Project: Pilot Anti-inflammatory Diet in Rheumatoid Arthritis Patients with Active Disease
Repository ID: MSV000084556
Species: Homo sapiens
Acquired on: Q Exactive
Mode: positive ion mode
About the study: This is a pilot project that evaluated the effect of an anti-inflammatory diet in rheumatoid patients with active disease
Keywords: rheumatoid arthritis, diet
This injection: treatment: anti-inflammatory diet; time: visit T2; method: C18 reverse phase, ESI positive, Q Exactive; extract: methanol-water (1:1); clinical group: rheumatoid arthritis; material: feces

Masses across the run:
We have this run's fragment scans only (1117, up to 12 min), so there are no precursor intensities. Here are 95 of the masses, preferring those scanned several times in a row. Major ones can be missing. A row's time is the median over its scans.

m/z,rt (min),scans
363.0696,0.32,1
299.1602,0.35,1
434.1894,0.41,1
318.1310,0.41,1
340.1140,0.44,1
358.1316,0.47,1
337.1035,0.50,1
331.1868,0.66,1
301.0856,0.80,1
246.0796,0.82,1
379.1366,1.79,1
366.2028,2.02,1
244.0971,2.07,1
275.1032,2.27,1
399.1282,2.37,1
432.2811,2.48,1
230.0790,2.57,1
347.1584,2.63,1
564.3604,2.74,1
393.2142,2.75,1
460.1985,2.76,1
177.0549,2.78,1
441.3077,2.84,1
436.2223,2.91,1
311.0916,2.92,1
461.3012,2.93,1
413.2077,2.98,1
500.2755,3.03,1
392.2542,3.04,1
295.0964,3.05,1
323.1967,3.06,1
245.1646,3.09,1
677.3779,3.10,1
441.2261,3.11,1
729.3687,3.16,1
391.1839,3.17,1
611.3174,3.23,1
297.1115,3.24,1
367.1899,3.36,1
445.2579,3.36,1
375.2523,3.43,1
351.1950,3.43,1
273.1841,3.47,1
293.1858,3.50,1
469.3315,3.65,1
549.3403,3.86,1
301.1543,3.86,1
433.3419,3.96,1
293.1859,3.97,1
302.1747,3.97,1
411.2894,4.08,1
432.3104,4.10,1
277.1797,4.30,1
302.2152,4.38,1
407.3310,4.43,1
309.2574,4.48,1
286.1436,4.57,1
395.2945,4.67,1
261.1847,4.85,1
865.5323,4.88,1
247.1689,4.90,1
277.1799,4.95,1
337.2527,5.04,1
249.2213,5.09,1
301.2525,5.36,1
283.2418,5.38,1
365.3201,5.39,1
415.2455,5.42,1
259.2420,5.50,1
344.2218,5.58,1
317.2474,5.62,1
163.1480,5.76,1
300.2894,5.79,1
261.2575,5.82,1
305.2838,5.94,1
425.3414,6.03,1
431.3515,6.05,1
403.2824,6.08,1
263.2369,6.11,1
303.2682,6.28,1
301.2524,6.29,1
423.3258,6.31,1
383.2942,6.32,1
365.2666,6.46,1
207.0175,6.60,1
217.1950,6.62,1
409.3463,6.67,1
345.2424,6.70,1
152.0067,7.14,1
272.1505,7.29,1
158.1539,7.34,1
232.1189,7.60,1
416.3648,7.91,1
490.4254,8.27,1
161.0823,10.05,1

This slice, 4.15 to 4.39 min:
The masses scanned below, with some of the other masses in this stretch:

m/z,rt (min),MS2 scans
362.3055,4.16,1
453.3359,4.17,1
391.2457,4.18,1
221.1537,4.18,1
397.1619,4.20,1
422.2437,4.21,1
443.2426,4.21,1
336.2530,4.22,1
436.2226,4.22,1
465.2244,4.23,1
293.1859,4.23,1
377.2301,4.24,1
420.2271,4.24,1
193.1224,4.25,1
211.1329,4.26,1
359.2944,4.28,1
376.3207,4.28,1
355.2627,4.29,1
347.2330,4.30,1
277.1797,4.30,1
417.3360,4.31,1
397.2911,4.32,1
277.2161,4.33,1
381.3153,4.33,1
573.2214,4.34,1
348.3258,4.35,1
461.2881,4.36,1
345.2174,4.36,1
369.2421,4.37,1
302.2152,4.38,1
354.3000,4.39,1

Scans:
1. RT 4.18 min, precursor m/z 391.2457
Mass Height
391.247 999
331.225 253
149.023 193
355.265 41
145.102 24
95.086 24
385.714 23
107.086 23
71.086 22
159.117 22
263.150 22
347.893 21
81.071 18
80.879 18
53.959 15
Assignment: C21H36NaO5+; most likely C21H36O5 as [M+Na]+. No structure assigned.
Peak assignments: m/z 71.086 C5H11+; m/z 81.071 C6H9+; m/z 95.086 C7H11+; m/z 107.086 C8H11+; m/z 145.102 C11H13+; m/z 149.023 C8H5O3+; m/z 159.117 C12H15+; m/z 331.225 C19H32NaO3+; m/z 391.247 precursor

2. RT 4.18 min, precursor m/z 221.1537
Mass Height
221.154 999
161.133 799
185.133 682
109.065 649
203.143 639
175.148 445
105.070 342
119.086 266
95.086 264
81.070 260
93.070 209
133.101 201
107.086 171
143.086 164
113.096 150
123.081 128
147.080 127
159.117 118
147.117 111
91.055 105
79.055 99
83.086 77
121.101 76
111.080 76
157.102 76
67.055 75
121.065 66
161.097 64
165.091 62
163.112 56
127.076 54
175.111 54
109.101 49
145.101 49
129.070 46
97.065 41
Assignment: Level 3: related to the [M+H-H2O]+ ion of Walleminone, C=C1CC(O)C(O)C(C)C(=O)CC2C1CC2(C)C, with -CH2 (-14.0157 Da). That gives C14H21O2+. The link is tentative.
Peak assignments: m/z 67.055 C5H7+; m/z 79.055 C6H7+; m/z 81.070 C6H9+; m/z 91.055 C7H7+; m/z 93.070 C7H9+; m/z 95.086 C7H11+; m/z 105.070 C8H9+; m/z 107.086 C8H11+; m/z 109.065 C7H9O+; m/z 109.101 C8H13+; m/z 119.086 C9H11+; m/z 121.065 C8H9O+; m/z 121.101 C9H13+; m/z 123.081 C8H11O+; m/z 127.076 C7H11O2+; m/z 133.101 C10H13+; m/z 143.086 C11H11+; m/z 145.101 C11H13+; m/z 147.080 C10H11O+; m/z 147.117 C11H15+; m/z 157.102 C12H13+; m/z 159.117 C12H15+; m/z 161.097 C11H13O+; m/z 161.133 C12H17+; m/z 163.112 C11H15O+; m/z 165.091 C10H13O2+; m/z 175.111 C12H15O+; m/z 175.148 C13H19+; m/z 185.133 C14H17+; m/z 203.143 C14H19O+; m/z 221.154 precursor

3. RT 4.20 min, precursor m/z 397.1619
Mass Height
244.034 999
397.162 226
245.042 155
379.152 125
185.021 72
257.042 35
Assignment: C21H26NaO6+; most likely C21H26O6 as [M+Na]+. No structure assigned.
Peak assignments: m/z 185.021 C9H6NaO3+; m/z 244.034 C11H9NaO5+•; m/z 245.042 C11H10NaO5+; m/z 379.152 C21H24NaO5+; m/z 397.162 precursor
Possible structures for C21H26O6 [M+Na]+ (probability): COc1cc2ccc(=O)oc2c(OC)c1OCC=C(C)CCC=C(C)CO, p=0.22; COc1cc2ccc(=O)oc2c(OC)c1OCC1OC1(C)CCC=C(C)C, p=0.08; COc1cc2ccc(=O)oc2c(OC)c1OCC=C(C)CC=CC(C)(C)O (in silico), p=0.07; not listed, p=0.63

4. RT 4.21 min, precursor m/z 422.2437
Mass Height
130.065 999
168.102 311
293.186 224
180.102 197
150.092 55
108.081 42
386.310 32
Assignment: C25H32N3O3+; most likely C25H31N3O3 as [M+H]+. No structure assigned.
Peak assignments: m/z 108.081 C7H10N+; m/z 130.065 C9H8N+; m/z 150.092 C9H12NO+; m/z 168.102 C9H14NO2+; m/z 180.102 C10H14NO2+; m/z 293.186 C16H25N2O3+

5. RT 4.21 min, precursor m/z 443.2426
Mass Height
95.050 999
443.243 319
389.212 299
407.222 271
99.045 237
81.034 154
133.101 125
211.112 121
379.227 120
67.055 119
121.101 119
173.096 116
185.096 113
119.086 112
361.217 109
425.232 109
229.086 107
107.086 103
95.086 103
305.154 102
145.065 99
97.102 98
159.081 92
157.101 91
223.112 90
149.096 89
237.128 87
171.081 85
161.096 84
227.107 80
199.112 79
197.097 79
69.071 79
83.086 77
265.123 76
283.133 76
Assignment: The ion is C26H35O6+.
Peak assignments: m/z 67.055 C5H7+; m/z 69.071 C5H9+; m/z 81.034 C5H5O+; m/z 83.086 C6H11+; m/z 95.050 C6H7O+; m/z 95.086 C7H11+; m/z 97.102 C7H13+; m/z 99.045 C5H7O2+; m/z 107.086 C8H11+; m/z 119.086 C9H11+; m/z 121.101 C9H13+; m/z 133.101 C10H13+; m/z 145.065 C10H9O+; m/z 149.096 C10H13O+; m/z 157.101 C12H13+; m/z 159.081 C11H11O+; m/z 161.096 C11H13O+; m/z 171.081 C12H11O+; m/z 173.096 C12H13O+; m/z 185.096 C13H13O+; m/z 197.097 C14H13O+; m/z 199.112 C14H15O+; m/z 211.112 C15H15O+; m/z 223.112 C16H15O+; m/z 227.107 C15H15O2+; m/z 229.086 C14H13O3+; m/z 237.128 C17H17O+; m/z 265.123 C18H17O2+; m/z 283.133 C18H19O3+; m/z 361.217 C25H29O2+; m/z 379.227 C25H31O3+; m/z 389.212 C26H29O3+; m/z 407.222 C26H31O4+; m/z 425.232 C26H33O5+; m/z 443.243 precursor

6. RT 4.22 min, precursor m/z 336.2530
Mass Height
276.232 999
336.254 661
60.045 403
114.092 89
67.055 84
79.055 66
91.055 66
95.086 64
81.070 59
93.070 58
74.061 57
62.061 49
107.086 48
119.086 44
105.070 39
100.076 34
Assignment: The ion is C20H34NO3+.
Peak assignments: m/z 60.045 C2H6NO+; m/z 62.061 C2H8NO+; m/z 67.055 C5H7+; m/z 74.061 C3H8NO+; m/z 79.055 C6H7+; m/z 81.070 C6H9+; m/z 91.055 C7H7+; m/z 93.070 C7H9+; m/z 95.086 C7H11+; m/z 107.086 C8H11+; m/z 114.092 C6H12NO+; m/z 119.086 C9H11+; m/z 276.232 C18H30NO+; m/z 336.254 precursor

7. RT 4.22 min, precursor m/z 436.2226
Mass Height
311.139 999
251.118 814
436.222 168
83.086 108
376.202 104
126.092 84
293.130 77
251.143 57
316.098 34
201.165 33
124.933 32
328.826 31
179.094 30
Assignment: Ion formula probably C25H30N3O4+.
Peak assignments: m/z 83.086 C6H11+; m/z 126.092 C7H12NO+; m/z 251.118 C16H15N2O+; m/z 251.143 C18H19O+; m/z 293.130 C18H17N2O2+; m/z 311.139 C18H19N2O3+; m/z 376.202 C23H26N3O2+; m/z 436.222 precursor

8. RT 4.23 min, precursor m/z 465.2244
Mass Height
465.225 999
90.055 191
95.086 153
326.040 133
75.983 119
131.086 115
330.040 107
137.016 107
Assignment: The ion is C26H34NaO6+. This ion alone may not settle the call.

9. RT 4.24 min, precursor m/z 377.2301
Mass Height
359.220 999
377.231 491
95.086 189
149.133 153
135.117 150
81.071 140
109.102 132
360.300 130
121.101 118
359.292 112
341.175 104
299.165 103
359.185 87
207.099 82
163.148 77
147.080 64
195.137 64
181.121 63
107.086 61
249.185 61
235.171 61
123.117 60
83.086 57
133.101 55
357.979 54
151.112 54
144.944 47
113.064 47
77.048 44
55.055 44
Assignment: C20H34NaO5+; most likely C20H34O5 as [M+Na]+. No structure assigned.
Peak assignments: m/z 55.055 C4H7+; m/z 81.071 C6H9+; m/z 83.086 C6H11+; m/z 95.086 C7H11+; m/z 107.086 C8H11+; m/z 109.102 C8H13+; m/z 121.101 C9H13+; m/z 123.117 C9H15+; m/z 133.101 C10H13+; m/z 135.117 C10H15+; m/z 147.080 C10H11O+; m/z 149.133 C11H17+; m/z 151.112 C10H15O+; m/z 163.148 C12H19+; m/z 249.185 C16H25O2+; m/z 359.220 C20H32NaO4+; m/z 377.231 precursor

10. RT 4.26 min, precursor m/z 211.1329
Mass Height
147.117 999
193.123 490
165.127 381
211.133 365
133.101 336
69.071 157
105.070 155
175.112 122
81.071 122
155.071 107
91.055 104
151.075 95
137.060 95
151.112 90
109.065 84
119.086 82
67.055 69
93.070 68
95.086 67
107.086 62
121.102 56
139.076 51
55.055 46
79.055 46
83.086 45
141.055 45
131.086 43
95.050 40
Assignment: The ion is C12H19O3+.
Peak assignments: m/z 55.055 C4H7+; m/z 67.055 C5H7+; m/z 69.071 C5H9+; m/z 79.055 C6H7+; m/z 81.071 C6H9+; m/z 83.086 C6H11+; m/z 91.055 C7H7+; m/z 93.070 C7H9+; m/z 95.050 C6H7O+; m/z 95.086 C7H11+; m/z 105.070 C8H9+; m/z 107.086 C8H11+; m/z 109.065 C7H9O+; m/z 119.086 C9H11+; m/z 121.102 C9H13+; m/z 131.086 C10H11+; m/z 133.101 C10H13+; m/z 137.060 C8H9O2+; m/z 139.076 C8H11O2+; m/z 141.055 C7H9O3+; m/z 147.117 C11H15+; m/z 151.075 C9H11O2+; m/z 151.112 C10H15O+; m/z 155.071 C8H11O3+; m/z 165.127 C11H17O+; m/z 175.112 C12H15O+; m/z 193.123 C12H17O2+; m/z 211.133 precursor

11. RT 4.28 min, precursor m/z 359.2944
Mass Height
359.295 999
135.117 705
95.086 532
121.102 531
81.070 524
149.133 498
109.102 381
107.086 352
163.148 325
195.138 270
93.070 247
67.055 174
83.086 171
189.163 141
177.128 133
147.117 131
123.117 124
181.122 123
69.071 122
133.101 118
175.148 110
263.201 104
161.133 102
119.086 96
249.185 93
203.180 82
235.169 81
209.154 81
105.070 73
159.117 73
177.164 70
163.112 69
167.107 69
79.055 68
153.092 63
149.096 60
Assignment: The ion is C24H39O2+.
Peak assignments: m/z 67.055 C5H7+; m/z 69.071 C5H9+; m/z 79.055 C6H7+; m/z 81.070 C6H9+; m/z 83.086 C6H11+; m/z 93.070 C7H9+; m/z 95.086 C7H11+; m/z 105.070 C8H9+; m/z 107.086 C8H11+; m/z 109.102 C8H13+; m/z 119.086 C9H11+; m/z 121.102 C9H13+; m/z 123.117 C9H15+; m/z 133.101 C10H13+; m/z 135.117 C10H15+; m/z 147.117 C11H15+; m/z 149.096 C10H13O+; m/z 149.133 C11H17+; m/z 153.092 C9H13O2+; m/z 159.117 C12H15+; m/z 161.133 C12H17+; m/z 163.112 C11H15O+; m/z 163.148 C12H19+; m/z 167.107 C10H15O2+; m/z 175.148 C13H19+; m/z 177.128 C12H17O+; m/z 177.164 C13H21+; m/z 181.122 C11H17O2+; m/z 195.138 C12H19O2+; m/z 203.180 C15H23+; m/z 209.154 C13H21O2+; m/z 235.169 C15H23O2+; m/z 249.185 C16H25O2+; m/z 263.201 C17H27O2+; m/z 359.295 precursor

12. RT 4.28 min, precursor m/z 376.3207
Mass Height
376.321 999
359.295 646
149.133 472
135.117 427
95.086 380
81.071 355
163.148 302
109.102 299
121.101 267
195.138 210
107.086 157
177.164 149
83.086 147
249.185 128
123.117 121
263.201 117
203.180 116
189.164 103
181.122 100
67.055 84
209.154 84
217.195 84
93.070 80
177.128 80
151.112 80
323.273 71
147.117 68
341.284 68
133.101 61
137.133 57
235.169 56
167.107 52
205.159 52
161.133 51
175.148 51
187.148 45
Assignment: The ion is C24H42NO2+. Likely class: Steroids and steroid derivatives.
Peak assignments: m/z 67.055 C5H7+; m/z 81.071 C6H9+; m/z 83.086 C6H11+; m/z 93.070 C7H9+; m/z 95.086 C7H11+; m/z 107.086 C8H11+; m/z 109.102 C8H13+; m/z 121.101 C9H13+; m/z 123.117 C9H15+; m/z 133.101 C10H13+; m/z 135.117 C10H15+; m/z 137.133 C10H17+; m/z 147.117 C11H15+; m/z 149.133 C11H17+; m/z 151.112 C10H15O+; m/z 161.133 C12H17+; m/z 163.148 C12H19+; m/z 167.107 C10H15O2+; m/z 175.148 C13H19+; m/z 177.128 C12H17O+; m/z 177.164 C13H21+; m/z 181.122 C11H17O2+; m/z 187.148 C14H19+; m/z 189.164 C14H21+; m/z 195.138 C12H19O2+; m/z 203.180 C15H23+; m/z 205.159 C14H21O+; m/z 209.154 C13H21O2+; m/z 217.195 C16H25+; m/z 235.169 C15H23O2+; m/z 249.185 C16H25O2+; m/z 263.201 C17H27O2+; m/z 323.273 C24H35+; m/z 341.284 C24H37O+; m/z 359.295 C24H39O2+; m/z 376.321 precursor

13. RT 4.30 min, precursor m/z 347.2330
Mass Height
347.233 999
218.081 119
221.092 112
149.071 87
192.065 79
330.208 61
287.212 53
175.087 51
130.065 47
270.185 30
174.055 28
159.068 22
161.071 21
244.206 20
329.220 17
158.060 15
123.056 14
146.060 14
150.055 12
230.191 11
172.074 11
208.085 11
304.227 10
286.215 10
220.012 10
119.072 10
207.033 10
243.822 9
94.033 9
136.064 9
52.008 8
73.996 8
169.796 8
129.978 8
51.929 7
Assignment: C20H31N2O3+; most likely C20H30N2O3 as [M+H]+. No structure assigned.
Peak assignments: m/z 123.056 C6H7N2O+; m/z 130.065 C9H8N+; m/z 146.060 C9H8NO+; m/z 149.071 C8H9N2O+; m/z 150.055 C8H8NO2+; m/z 158.060 C10H8NO+; m/z 159.068 C10H9NO+•; m/z 161.071 C9H9N2O+; m/z 174.055 C10H8NO2+; m/z 175.087 C10H11N2O+; m/z 192.065 C10H10NO3+; m/z 218.081 C12H12NO3+; m/z 221.092 C11H13N2O3+; m/z 230.191 C16H24N+; m/z 244.206 C17H26N+; m/z 270.185 C18H24NO+; m/z 287.212 C18H27N2O+; m/z 304.227 C19H30NO2+; m/z 330.208 C20H28NO3+; m/z 347.233 precursor

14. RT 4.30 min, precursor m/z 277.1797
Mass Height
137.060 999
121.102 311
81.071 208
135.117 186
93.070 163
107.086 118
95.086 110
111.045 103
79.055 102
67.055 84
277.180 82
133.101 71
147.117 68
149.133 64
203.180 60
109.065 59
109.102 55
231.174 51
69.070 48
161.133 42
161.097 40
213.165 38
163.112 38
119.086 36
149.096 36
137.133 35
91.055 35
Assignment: The ion is C17H25O3+.
Peak assignments: m/z 67.055 C5H7+; m/z 69.070 C5H9+; m/z 79.055 C6H7+; m/z 81.071 C6H9+; m/z 93.070 C7H9+; m/z 95.086 C7H11+; m/z 107.086 C8H11+; m/z 109.065 C7H9O+; m/z 109.102 C8H13+; m/z 111.045 C6H7O2+; m/z 121.102 C9H13+; m/z 133.101 C10H13+; m/z 135.117 C10H15+; m/z 137.060 C8H9O2+; m/z 147.117 C11H15+; m/z 149.133 C11H17+; m/z 161.133 C12H17+; m/z 203.180 C15H23+; m/z 231.174 C16H23O+; m/z 277.180 precursor

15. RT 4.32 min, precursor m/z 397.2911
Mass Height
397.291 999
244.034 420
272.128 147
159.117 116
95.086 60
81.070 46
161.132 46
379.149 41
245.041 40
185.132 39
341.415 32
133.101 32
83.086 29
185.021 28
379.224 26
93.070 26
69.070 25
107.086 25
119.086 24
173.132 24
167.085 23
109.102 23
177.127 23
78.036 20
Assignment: Small ions: 173.132 C13H17+, 161.132 C12H17+, 159.117 C12H15+, 133.101 C10H13+, 119.086 C9H11+, 109.102 C8H13+, 107.086 C8H11+, 95.086 C7H11+, 93.070 C7H9+, 83.086 C6H11+, 81.070 C6H9+, 69.070 C5H9+. Formula: undetermined. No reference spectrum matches.

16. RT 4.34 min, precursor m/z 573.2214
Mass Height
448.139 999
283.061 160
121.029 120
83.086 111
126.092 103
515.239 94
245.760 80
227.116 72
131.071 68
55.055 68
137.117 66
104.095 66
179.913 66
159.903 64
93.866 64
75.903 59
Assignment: Small ions: 131.071 C6H11O3+, 126.092 C7H12NO+, 83.086 C6H11+. Candidate ion formulas, none certain: C27H38KN2O9+ 0.19; C30H34N2NaO8+ 0.15. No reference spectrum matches.

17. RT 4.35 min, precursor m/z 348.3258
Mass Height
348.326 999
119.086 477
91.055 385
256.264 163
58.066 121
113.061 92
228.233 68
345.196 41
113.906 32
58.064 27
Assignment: The ion is C23H42NO+. Likely class: Benzene and substituted derivatives.
Peak assignments: m/z 58.066 C3H8N+; m/z 91.055 C7H7+; m/z 119.086 C9H11+; m/z 228.233 C14H30NO+; m/z 256.264 C16H34NO+; m/z 348.326 precursor

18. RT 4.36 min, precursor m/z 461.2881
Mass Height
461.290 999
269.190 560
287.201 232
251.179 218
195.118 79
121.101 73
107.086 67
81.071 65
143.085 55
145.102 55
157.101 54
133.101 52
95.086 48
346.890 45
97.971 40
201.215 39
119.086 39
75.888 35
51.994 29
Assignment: C27H41O6+; most likely C27H40O6 as [M+H]+. No structure assigned. Likely class: Steroids and steroid derivatives.
Peak assignments: m/z 81.071 C6H9+; m/z 95.086 C7H11+; m/z 107.086 C8H11+; m/z 119.086 C9H11+; m/z 121.101 C9H13+; m/z 133.101 C10H13+; m/z 143.085 C11H11+; m/z 145.102 C11H13+; m/z 157.101 C12H13+; m/z 195.118 C15H15+; m/z 251.179 C19H23+; m/z 269.190 C19H25O+; m/z 287.201 C19H27O2+; m/z 461.290 precursor

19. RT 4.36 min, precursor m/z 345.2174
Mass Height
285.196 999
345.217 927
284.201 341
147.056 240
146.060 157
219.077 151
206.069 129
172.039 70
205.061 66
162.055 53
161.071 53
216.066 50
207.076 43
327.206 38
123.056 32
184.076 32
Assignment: C20H29N2O3+; most likely C20H28N2O3 as [M+H]+. No structure assigned.
Peak assignments: m/z 146.060 C9H8NO+; m/z 147.056 C8H7N2O+; m/z 161.071 C9H9N2O+; m/z 162.055 C9H8NO2+; m/z 172.039 C10H6NO2+; m/z 205.061 C10H9N2O3+; m/z 206.069 C10H10N2O3+•; m/z 207.076 C10H11N2O3+; m/z 216.066 C12H10NO3+; m/z 219.077 C11H11N2O3+; m/z 284.201 C19H26NO+; m/z 285.196 C18H25N2O+; m/z 345.217 precursor

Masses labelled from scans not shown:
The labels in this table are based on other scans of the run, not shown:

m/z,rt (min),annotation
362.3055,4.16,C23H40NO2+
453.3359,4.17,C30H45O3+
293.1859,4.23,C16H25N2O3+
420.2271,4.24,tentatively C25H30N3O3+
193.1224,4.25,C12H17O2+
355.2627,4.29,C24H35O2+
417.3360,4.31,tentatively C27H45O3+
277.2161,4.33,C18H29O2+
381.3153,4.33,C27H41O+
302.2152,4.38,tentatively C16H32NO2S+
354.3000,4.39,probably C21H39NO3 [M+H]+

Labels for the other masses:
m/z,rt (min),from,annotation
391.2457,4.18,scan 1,probably C21H36O5 [M+Na]+
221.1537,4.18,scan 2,C14H21O2+
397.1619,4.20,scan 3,probably C21H26O6 [M+Na]+
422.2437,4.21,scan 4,probably C25H31N3O3 [M+H]+
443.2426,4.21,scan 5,C26H35O6+
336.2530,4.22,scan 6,C20H34NO3+
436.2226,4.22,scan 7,tentatively C25H30N3O4+
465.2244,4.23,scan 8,probably C26H34NaO6+
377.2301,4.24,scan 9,probably C20H34O5 [M+Na]+
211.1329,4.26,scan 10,C12H19O3+
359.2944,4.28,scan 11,C24H39O2+
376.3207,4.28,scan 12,C24H42NO2+
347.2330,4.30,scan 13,probably C20H30N2O3 [M+H]+
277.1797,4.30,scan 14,C17H25O3+
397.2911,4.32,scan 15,unknown
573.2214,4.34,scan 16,unknown
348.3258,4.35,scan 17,C23H42NO+
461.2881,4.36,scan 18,probably C27H40O6 [M+H]+
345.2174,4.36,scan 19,probably C20H28N2O3 [M+H]+
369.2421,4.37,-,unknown